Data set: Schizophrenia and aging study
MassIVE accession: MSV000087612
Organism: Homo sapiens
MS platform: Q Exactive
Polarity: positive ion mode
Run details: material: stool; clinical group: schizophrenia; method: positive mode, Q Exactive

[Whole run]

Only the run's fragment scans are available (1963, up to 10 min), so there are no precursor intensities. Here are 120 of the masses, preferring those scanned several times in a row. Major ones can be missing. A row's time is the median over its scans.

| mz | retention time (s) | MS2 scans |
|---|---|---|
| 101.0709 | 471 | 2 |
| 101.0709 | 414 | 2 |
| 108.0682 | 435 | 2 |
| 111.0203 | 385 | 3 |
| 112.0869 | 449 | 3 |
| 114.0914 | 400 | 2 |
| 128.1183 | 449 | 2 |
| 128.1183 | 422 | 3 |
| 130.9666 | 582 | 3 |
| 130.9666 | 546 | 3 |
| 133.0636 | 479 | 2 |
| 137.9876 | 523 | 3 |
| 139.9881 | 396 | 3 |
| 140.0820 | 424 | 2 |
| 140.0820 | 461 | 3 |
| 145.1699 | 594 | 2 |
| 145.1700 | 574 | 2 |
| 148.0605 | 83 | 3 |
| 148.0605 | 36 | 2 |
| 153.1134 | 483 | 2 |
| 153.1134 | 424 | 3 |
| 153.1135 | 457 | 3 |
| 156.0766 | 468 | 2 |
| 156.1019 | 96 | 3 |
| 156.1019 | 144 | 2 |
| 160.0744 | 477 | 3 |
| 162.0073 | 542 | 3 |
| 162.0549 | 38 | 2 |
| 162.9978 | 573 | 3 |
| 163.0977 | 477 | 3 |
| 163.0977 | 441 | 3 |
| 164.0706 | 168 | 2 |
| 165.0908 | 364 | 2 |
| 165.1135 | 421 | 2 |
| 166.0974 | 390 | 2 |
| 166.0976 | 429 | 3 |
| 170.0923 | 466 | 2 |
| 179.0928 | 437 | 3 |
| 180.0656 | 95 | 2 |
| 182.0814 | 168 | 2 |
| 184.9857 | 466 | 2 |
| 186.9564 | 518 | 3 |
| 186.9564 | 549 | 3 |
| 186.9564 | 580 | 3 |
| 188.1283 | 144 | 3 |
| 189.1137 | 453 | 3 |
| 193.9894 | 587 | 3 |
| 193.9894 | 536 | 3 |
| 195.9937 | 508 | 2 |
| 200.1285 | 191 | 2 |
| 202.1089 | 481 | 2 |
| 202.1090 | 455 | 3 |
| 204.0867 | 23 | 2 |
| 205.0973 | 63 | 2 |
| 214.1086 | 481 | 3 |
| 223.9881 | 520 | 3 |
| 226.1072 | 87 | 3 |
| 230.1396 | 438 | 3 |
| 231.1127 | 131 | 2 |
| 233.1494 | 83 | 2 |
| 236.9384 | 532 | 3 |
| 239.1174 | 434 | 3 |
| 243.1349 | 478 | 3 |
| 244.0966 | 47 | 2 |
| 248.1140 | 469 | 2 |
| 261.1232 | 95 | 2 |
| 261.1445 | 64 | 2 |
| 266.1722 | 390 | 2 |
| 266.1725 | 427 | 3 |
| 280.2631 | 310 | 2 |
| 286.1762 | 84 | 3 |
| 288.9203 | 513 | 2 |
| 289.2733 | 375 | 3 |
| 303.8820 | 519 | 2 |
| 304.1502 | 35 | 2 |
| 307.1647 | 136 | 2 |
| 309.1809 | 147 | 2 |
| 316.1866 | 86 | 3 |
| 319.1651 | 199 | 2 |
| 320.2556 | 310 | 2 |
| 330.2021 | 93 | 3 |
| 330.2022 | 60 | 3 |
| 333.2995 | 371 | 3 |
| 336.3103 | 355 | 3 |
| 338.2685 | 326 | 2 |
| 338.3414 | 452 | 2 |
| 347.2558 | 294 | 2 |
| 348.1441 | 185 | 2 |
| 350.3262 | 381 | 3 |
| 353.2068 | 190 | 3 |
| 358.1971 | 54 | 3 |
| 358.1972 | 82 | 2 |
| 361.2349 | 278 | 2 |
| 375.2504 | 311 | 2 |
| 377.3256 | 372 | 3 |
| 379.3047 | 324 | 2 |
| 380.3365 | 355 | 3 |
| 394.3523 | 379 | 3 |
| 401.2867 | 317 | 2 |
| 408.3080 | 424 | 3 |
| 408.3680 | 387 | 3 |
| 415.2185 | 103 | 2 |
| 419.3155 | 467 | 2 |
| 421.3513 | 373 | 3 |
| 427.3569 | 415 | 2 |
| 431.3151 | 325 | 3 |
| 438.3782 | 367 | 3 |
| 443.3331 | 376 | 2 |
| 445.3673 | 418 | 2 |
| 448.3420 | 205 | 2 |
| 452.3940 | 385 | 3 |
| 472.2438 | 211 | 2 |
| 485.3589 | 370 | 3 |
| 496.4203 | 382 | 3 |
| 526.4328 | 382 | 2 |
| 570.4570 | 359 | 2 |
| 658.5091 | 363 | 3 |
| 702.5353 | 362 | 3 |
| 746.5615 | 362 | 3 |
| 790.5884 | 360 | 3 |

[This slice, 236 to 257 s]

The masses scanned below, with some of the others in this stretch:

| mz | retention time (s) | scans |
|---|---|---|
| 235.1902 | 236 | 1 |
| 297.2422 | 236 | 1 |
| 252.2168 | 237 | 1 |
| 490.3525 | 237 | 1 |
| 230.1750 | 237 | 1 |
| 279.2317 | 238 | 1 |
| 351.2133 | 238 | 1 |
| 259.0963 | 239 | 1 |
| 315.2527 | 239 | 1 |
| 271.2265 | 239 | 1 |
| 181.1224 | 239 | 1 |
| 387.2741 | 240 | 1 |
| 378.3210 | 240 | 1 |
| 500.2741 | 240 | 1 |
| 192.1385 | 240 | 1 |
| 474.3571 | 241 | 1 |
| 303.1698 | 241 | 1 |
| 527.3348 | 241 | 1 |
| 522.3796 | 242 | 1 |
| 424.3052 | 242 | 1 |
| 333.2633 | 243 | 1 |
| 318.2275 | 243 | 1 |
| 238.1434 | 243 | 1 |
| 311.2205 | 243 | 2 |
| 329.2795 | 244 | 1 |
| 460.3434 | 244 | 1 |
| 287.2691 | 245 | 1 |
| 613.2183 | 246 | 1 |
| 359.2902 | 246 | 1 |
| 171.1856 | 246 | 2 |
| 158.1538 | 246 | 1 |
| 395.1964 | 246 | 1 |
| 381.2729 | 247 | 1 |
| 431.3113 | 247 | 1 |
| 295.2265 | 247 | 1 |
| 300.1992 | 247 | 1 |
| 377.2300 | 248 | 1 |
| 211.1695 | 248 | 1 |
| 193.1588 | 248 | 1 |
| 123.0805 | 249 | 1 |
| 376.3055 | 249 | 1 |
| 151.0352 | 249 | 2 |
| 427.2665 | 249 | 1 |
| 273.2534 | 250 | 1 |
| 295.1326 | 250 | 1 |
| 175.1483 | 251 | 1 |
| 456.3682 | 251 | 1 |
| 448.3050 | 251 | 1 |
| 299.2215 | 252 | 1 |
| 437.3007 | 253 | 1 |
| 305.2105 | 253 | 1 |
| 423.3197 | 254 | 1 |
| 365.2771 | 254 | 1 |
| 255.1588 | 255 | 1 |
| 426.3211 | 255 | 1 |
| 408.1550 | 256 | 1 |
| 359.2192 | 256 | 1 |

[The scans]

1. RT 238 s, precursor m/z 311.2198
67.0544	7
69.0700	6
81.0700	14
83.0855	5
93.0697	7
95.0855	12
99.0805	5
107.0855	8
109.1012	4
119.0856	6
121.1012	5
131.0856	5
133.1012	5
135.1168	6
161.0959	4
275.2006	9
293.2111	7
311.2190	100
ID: Low-mass fragments fit 135.1168 C10H15+, 133.1012 C10H13+, 121.1012 C9H13+, 119.0856 C9H11+, 109.1012 C8H13+, 107.0855 C8H11+, 99.0805 C6H11O+, 95.0855 C7H11+, 93.0697 C7H9+, 83.0855 C6H11+, 81.0700 C6H9+, 69.0700 C5H9+, 67.0544 C5H7+. No confident formula. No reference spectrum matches.

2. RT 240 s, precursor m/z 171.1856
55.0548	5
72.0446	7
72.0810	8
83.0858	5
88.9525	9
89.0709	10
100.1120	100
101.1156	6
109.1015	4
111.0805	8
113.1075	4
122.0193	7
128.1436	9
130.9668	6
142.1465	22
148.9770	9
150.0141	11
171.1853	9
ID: C10H23N2+; most likely C10H22N2 as [M+H]+. No structure assigned. Confidence 0.84.
Annotated peaks: 171.1853 precursor | 128.1436 C8H18N+ | 100.1120 C6H14N+ | 83.0858 C6H11+ | 72.0810 C4H10N+ | 55.0548 C4H7+

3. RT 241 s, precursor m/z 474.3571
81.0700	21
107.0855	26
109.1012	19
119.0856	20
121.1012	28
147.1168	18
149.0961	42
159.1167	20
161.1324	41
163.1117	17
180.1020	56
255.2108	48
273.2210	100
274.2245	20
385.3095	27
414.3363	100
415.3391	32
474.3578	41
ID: The ion is C29H48NO4+. Confidence 1.00. Likely class: Steroids and steroid derivatives.
Annotated peaks: 474.3578 precursor | 414.3363 C27H44NO2+ | 385.3095 C26H41O2+ | 273.2210 C19H29O+ | 255.2108 C19H27+ | 180.1020 C10H14NO2+ | 163.1117 C11H15O+ | 161.1324 C12H17+ | 159.1167 C12H15+ | 149.0961 C10H13O+ | 147.1168 C11H15+ | 121.1012 C9H13+ | 119.0856 C9H11+ | 109.1012 C8H13+ | 107.0855 C8H11+ | 81.0700 C6H9+

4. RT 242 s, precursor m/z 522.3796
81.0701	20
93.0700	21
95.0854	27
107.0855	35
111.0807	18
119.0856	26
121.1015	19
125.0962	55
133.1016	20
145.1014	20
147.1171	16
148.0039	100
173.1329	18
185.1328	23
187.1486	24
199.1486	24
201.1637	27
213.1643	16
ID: Low-mass fragments fit 173.1329 C13H17+, 147.1171 C11H15+, 145.1014 C11H13+, 133.1016 C10H13+, 125.0962 C8H13O+, 121.1015 C9H13+, 119.0856 C9H11+, 111.0807 C7H11O+, 107.0855 C8H11+, 95.0854 C7H11+, 93.0700 C7H9+, 81.0701 C6H9+. No confident formula. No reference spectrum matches.

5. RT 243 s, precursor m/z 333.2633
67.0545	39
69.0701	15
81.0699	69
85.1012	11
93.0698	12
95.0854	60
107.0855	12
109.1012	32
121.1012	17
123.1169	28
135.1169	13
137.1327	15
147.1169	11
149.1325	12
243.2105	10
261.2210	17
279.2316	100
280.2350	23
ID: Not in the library, but it fragments like 13,14-dihydro Prostaglandin F1-alpha (CCCCCC(O)CCC1C(O)CC(O)C1CCCCCCC(=O)O) offset by -26.0157 = -C2H2. (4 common, 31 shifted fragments) So [M+H]+ of C18H36O5. Reads as C2H2 fewer. The formula is firmer than the structure.
Annotated peaks: 279.2316 C18H31O2+ | 261.2210 C18H29O+ | 243.2105 C18H27+ | 149.1325 C11H17+ | 147.1169 C11H15+ | 137.1327 C10H17+ | 135.1169 C10H15+ | 123.1169 C9H15+ | 121.1012 C9H13+ | 109.1012 C8H13+ | 107.0855 C8H11+ | 95.0854 C7H11+ | 93.0698 C7H9+ | 81.0699 C6H9+ | 69.0701 C5H9+ | 67.0545 C5H7+

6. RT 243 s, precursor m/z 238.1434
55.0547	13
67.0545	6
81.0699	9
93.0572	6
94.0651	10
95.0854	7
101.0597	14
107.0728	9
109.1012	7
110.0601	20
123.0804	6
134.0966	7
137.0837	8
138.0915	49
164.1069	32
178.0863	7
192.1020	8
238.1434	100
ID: Tentative composition C13H20NO3+. Confidence 0.88.
Annotated peaks: 238.1434 precursor | 192.1020 C11H14NO2+ | 178.0863 C10H12NO2+ | 164.1069 C10H14NO+ | 138.0915 C8H12NO+ | 137.0837 C8H11NO+• | 134.0966 C9H12N+ | 123.0804 C8H11O+ | 110.0601 C6H8NO+ | 109.1012 C8H13+ | 107.0728 C7H9N+• | 101.0597 C5H9O2+ | 95.0854 C7H11+ | 94.0651 C6H8N+ | 93.0572 C6H7N+• | 81.0699 C6H9+ | 67.0545 C5H7+ | 55.0547 C4H7+

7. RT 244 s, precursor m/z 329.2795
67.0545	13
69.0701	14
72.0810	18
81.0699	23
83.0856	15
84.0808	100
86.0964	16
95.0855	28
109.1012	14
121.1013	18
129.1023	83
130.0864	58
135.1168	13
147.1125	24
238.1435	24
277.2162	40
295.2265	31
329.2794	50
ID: C18H37N2O3+; most likely C18H36N2O3 as [M+H]+. No structure assigned. Confidence 0.76. Likely class: Carboxylic acids and derivatives.
Candidates for C18H36N2O3 [M+H]+, with the chance of each: Lys-C12:0, CCCCCCCCCCCC(=O)NC(CCCCN)C(=O)O (0.28) | Lauroyl Lysine, CCCCCCCCCCCC(=O)NCCCCC(N)C(=O)O (0.05) | not listed (0.67)
Annotated peaks: 329.2794 precursor | 147.1125 C6H15N2O2+ | 135.1168 C10H15+ | 130.0864 C6H12NO2+ | 129.1023 C6H13N2O+ | 121.1013 C9H13+ | 109.1012 C8H13+ | 95.0855 C7H11+ | 86.0964 C5H12N+ | 84.0808 C5H10N+ | 83.0856 C6H11+ | 81.0699 C6H9+ | 72.0810 C4H10N+ | 69.0701 C5H9+ | 67.0545 C5H7+

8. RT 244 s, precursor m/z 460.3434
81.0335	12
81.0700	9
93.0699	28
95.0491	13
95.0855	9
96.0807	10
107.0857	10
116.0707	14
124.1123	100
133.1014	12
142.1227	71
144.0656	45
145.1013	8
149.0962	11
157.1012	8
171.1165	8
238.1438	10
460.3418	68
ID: Low-mass fragments fit 171.1165 C13H15+, 157.1012 C12H13+, 149.0962 C10H13O+, 145.1013 C11H13+, 144.0656 C6H10NO3+, 142.1227 C8H16NO+, 133.1014 C10H13+, 124.1123 C8H14N+, 116.0707 C5H10NO2+, 107.0857 C8H11+, 96.0807 C6H10N+, 95.0855 C7H11+, 95.0491 C6H7O+, 93.0699 C7H9+, 81.0700 C6H9+, 81.0335 C5H5O+. Candidate ion formulas, none certain: C28H46NO4+ 0.48. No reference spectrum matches.

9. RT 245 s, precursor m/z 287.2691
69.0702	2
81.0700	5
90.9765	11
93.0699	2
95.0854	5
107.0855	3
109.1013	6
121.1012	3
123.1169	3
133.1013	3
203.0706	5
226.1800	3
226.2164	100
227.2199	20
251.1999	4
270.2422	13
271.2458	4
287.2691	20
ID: C16H35N2O2+; most likely C16H34N2O2 as [M+H]+. No structure assigned. Confidence 0.95.
Candidates for C16H34N2O2 [M+H]+, with the chance of each: N-[2-(2-hydroxyethylamino)ethyl]dodecanamide, CCCCCCCCCCCC(=O)NCCNCCO (0.47) | N-(2-aminoethyl)-N-(2-hydroxyethyl)dodecanamide, CCCCCCCCCCCC(=O)N(CCN)CCO (0.05) | not listed (0.48)
Annotated peaks: 287.2691 precursor | 270.2422 C16H32NO2+ | 226.2164 C14H28NO+ | 109.1013 C8H13+ | 95.0854 C7H11+ | 81.0700 C6H9+

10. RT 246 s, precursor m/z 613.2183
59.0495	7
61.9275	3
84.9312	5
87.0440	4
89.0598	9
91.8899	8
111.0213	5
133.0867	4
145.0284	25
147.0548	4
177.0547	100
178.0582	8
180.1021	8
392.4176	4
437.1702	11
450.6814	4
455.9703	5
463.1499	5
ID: Tentative composition C34H33N2O9+. Confidence 0.63.
Annotated peaks: 463.1499 C25H23N2O7+ | 437.1702 C24H25N2O6+ | 180.1021 C10H14NO2+ | 177.0547 C10H9O3+ | 145.0284 C9H5O2+ | 59.0495 C3H7O+

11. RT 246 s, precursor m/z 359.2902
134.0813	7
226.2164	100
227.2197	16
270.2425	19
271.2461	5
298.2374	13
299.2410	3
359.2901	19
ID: Tentative composition C19H39N2O4+. Confidence 0.51.
Candidates for C19H38N2O4 [M+H]+, with the chance of each: CCCCCCCCCCCC(=O)NCCN(CCO)CCC(=O)O (0.20) | CCCCCCCCCCCC(=O)NCCN(CCO)C(C)C(=O)O (0.06) | not listed (0.74)
Annotated peaks: 359.2901 precursor | 298.2374 C17H32NO3+ | 270.2425 C16H32NO2+ | 226.2164 C14H28NO+ | 134.0813 C5H12NO3+

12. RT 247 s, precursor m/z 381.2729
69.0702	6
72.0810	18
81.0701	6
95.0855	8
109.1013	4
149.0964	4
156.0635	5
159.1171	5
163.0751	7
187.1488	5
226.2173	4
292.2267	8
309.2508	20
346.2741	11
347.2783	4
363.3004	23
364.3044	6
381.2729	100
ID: Low-mass fragments fit 159.1171 C12H15+, 149.0964 C10H13O+, 109.1013 C8H13+, 95.0855 C7H11+, 81.0701 C6H9+, 72.0810 C4H10N+, 69.0702 C5H9+. No confident formula. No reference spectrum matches.

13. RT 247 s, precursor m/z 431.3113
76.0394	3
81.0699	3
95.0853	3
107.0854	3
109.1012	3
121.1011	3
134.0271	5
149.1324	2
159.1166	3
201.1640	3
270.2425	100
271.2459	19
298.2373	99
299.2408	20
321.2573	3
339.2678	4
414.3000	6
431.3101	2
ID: Tentative composition C22H43N2O6+. Confidence 0.55.
Annotated peaks: 431.3101 precursor | 298.2373 C17H32NO3+ | 270.2425 C16H32NO2+

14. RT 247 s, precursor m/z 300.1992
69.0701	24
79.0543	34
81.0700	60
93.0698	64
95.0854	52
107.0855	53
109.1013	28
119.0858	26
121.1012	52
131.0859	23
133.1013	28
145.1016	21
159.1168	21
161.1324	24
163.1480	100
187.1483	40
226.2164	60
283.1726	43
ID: The ion is C16H30NO2S+. Confidence 0.93.
Annotated peaks: 283.1726 C16H27O2S+ | 226.2164 C14H28NO+ | 187.1483 C14H19+ | 163.1480 C12H19+ | 161.1324 C12H17+ | 159.1168 C12H15+ | 145.1016 C11H13+ | 133.1013 C10H13+ | 131.0859 C10H11+ | 121.1012 C9H13+ | 119.0858 C9H11+ | 109.1013 C8H13+ | 107.0855 C8H11+ | 95.0854 C7H11+ | 93.0698 C7H9+ | 81.0700 C6H9+ | 79.0543 C6H7+ | 69.0701 C5H9+

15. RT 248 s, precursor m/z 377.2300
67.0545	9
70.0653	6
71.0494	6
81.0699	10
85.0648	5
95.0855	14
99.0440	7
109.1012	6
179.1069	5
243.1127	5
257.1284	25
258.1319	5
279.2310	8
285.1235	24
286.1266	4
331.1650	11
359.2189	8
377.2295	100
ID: Precursor loses H2O to 359.2189. Low-mass fragments fit 109.1012 C8H13+, 99.0440 C5H7O2+, 95.0855 C7H11+, 85.0648 C5H9O+, 81.0699 C6H9+, 71.0494 C4H7O+, 70.0653 C4H8N+, 67.0545 C5H7+. No confident formula. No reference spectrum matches.

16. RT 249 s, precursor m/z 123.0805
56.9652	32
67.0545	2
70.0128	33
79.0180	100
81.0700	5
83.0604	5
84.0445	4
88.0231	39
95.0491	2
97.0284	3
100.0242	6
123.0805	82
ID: C8H11O+; most likely C8H10O as [M+H]+. No structure assigned.

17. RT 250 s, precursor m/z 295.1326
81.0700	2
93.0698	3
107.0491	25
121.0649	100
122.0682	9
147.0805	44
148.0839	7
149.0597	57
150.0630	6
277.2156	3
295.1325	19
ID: The ion is C19H19O3+. Confidence 0.94.
Annotated peaks: 295.1325 precursor | 149.0597 C9H9O2+ | 147.0805 C10H11O+ | 121.0649 C8H9O+ | 107.0491 C7H7O+

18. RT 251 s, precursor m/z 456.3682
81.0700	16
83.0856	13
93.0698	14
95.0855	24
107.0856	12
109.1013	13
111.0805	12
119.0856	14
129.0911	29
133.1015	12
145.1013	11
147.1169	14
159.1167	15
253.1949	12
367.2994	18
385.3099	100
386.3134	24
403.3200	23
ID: The ion is C26H50NO5+. Confidence 0.99.
Annotated peaks: 403.3200 C26H43O3+ | 385.3099 C26H41O2+ | 367.2994 C26H39O+ | 159.1167 C12H15+ | 147.1169 C11H15+ | 145.1013 C11H13+ | 133.1015 C10H13+ | 129.0911 C7H13O2+ | 119.0856 C9H11+ | 111.0805 C7H11O+ | 109.1013 C8H13+ | 107.0856 C8H11+ | 95.0855 C7H11+ | 93.0698 C7H9+ | 83.0856 C6H11+ | 81.0700 C6H9+

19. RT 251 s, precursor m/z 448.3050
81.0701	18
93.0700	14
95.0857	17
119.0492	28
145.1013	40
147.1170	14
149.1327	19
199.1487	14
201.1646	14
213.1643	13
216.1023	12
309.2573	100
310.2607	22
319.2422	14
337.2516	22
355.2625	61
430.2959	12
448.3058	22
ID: The ion is C26H42NO5+. Confidence 1.00. Likely class: Steroids and steroid derivatives.
Annotated peaks: 448.3058 precursor | 430.2959 C26H40NO4+ | 355.2625 C24H35O2+ | 337.2516 C24H33O+ | 319.2422 C24H31+ | 309.2573 C23H33+ | 216.1023 C13H14NO2+ | 213.1643 C16H21+ | 201.1646 C15H21+ | 199.1487 C15H19+ | 149.1327 C11H17+ | 147.1170 C11H15+ | 145.1013 C11H13+ | 119.0492 C8H7O+ | 95.0857 C7H11+ | 93.0700 C7H9+ | 81.0701 C6H9+

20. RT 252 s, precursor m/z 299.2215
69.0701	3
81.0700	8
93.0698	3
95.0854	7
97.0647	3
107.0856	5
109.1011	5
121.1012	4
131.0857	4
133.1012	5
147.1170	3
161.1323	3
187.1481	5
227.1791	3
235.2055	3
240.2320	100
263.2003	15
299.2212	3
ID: Tentative composition C17H31O4+. Much of the strong signal is not assigned to this ion.

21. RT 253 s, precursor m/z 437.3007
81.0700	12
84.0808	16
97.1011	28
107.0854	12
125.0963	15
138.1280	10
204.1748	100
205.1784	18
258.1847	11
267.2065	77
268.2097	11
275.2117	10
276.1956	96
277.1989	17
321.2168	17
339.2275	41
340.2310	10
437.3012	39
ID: Tentative composition C24H41N2O5+. Confidence 0.64.
Annotated peaks: 437.3012 precursor | 339.2275 C18H31N2O4+ | 321.2168 C18H29N2O3+ | 276.1956 C17H26NO2+ | 275.2117 C17H27N2O+ | 267.2065 C15H27N2O2+ | 258.1847 C17H24NO+ | 204.1748 C14H22N+ | 138.1280 C9H16N+ | 125.0963 C8H13O+ | 107.0854 C8H11+ | 97.1011 C7H13+ | 84.0808 C5H10N+ | 81.0700 C6H9+

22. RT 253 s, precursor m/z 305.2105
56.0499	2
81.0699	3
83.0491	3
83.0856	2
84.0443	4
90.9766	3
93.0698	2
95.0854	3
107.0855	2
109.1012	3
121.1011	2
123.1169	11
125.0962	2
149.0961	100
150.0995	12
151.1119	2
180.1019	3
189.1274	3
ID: C19H29O3+; most likely C19H28O3 as [M+H]+. No structure assigned. Confidence 0.95.
Candidates for C19H28O3 [M+H]+, with the chance of each: Cc1cc(C)c2c(c1C)OC(C)(CCCC(C)C(=O)O)CC2 (in silico) (0.15) | not listed (0.85)
Annotated peaks: 149.0961 C10H13O+ | 123.1169 C9H15+

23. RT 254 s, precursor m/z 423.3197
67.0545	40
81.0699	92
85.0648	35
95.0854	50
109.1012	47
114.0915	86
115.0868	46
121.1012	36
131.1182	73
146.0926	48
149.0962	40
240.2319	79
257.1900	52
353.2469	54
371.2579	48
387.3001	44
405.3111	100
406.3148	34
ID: C24H43N2O4+; most likely C24H42N2O4 as [M+H]+. No structure assigned. A better scan would help confirm this. Confidence 0.76.
Annotated peaks: 405.3111 C24H41N2O3+ | 387.3001 C24H39N2O2+ | 240.2319 C15H30NO+ | 149.0962 C10H13O+ | 131.1182 C6H15N2O+ | 121.1012 C9H13+ | 115.0868 C5H11N2O+ | 114.0915 C6H12NO+ | 109.1012 C8H13+ | 95.0854 C7H11+ | 85.0648 C5H9O+ | 81.0699 C6H9+ | 67.0545 C5H7+

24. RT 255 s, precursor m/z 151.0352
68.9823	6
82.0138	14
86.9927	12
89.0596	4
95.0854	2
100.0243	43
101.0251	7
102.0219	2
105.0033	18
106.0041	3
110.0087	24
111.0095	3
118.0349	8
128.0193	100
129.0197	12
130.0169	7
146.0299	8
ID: Likely magnesium adduct ion: MgC5H7N2O2+. Confidence 0.79.

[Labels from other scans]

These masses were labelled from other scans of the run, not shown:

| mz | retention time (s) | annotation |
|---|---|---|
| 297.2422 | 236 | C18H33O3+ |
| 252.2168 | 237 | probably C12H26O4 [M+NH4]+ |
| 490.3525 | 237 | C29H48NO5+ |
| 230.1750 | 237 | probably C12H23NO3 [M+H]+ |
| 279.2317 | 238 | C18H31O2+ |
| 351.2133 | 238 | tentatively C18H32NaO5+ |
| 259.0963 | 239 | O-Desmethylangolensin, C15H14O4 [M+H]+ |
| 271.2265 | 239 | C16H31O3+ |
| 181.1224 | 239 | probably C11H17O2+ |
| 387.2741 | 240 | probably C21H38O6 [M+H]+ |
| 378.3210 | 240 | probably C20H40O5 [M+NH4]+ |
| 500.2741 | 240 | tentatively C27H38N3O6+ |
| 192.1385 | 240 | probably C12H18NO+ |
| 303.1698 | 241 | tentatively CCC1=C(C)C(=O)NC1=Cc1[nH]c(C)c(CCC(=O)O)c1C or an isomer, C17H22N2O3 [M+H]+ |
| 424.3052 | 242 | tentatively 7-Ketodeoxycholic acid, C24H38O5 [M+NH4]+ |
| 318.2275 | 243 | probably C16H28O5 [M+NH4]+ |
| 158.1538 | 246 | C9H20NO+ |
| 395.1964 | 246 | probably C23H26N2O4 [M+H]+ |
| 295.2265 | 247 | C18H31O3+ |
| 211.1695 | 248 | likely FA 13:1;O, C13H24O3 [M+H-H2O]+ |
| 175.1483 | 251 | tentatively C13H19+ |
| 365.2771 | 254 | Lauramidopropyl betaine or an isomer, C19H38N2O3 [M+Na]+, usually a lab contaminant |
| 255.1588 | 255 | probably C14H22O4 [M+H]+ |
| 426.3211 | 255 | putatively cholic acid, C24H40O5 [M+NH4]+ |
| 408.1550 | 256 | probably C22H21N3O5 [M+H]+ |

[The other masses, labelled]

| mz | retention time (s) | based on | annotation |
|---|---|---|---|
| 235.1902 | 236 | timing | probably [M+H]+ of the molecule that gives 252.2168 (C12H26O4) |
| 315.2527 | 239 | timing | probably [M+H-H2O]+ of the molecule that gives 333.2633 (C18H36O5) |
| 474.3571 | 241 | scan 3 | C29H48NO4+ |
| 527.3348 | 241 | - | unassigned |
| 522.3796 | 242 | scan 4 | unassigned |
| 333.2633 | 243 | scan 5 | probably C18H36O5 [M+H]+ |
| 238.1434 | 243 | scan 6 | tentatively C13H20NO3+ |
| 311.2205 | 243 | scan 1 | unassigned |
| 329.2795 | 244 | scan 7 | probably C18H36N2O3 [M+H]+ |
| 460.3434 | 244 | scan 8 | unassigned |
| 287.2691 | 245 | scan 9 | probably C16H34N2O2 [M+H]+ |
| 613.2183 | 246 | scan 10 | tentatively C34H33N2O9+ |
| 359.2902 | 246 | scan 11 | tentatively C19H39N2O4+ |
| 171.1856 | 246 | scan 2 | probably C10H22N2 [M+H]+ |
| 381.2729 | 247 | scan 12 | unassigned |
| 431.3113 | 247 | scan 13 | tentatively C22H43N2O6+ |
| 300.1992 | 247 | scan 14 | C16H30NO2S+ |
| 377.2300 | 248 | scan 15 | unassigned |
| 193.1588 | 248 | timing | probably [M+H-2H2O]+ of the molecule that gives 211.1695 (likely FA 13:1;O) |
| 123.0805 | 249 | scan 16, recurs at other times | probably C8H10O [M+H]+ (perhaps background, or a peak's tail) |
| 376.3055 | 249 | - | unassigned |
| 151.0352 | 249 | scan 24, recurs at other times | probably a magnesium adduct ion (perhaps background, or a peak's tail) |
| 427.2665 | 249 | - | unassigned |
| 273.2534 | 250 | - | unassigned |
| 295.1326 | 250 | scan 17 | C19H19O3+ |
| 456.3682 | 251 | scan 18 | C26H50NO5+ |
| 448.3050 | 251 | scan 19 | C26H42NO5+ |
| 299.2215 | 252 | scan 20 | tentatively C17H31O4+ (the spectrum may be mixed) |
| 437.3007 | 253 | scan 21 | tentatively C24H41N2O5+ |
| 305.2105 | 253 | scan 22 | probably C19H28O3 [M+H]+ |
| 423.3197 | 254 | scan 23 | probably C24H42N2O4 [M+H]+ |
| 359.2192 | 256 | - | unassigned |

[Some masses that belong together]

- At 237 s, 2 masses probably come from one molecule, C12H26O4: 252.2168 [M+NH4]+ and 235.1902 [M+H]+.
- At 243 s, 2 masses probably come from one molecule, C18H36O5: 333.2633 [M+H]+ and 315.2527 [M+H-H2O]+.
- At 248 s, 2 masses probably come from one molecule, likely FA 13:1;O (C13H24O3): 211.1695 [M+H-H2O]+ and 193.1588 [M+H-2H2O]+.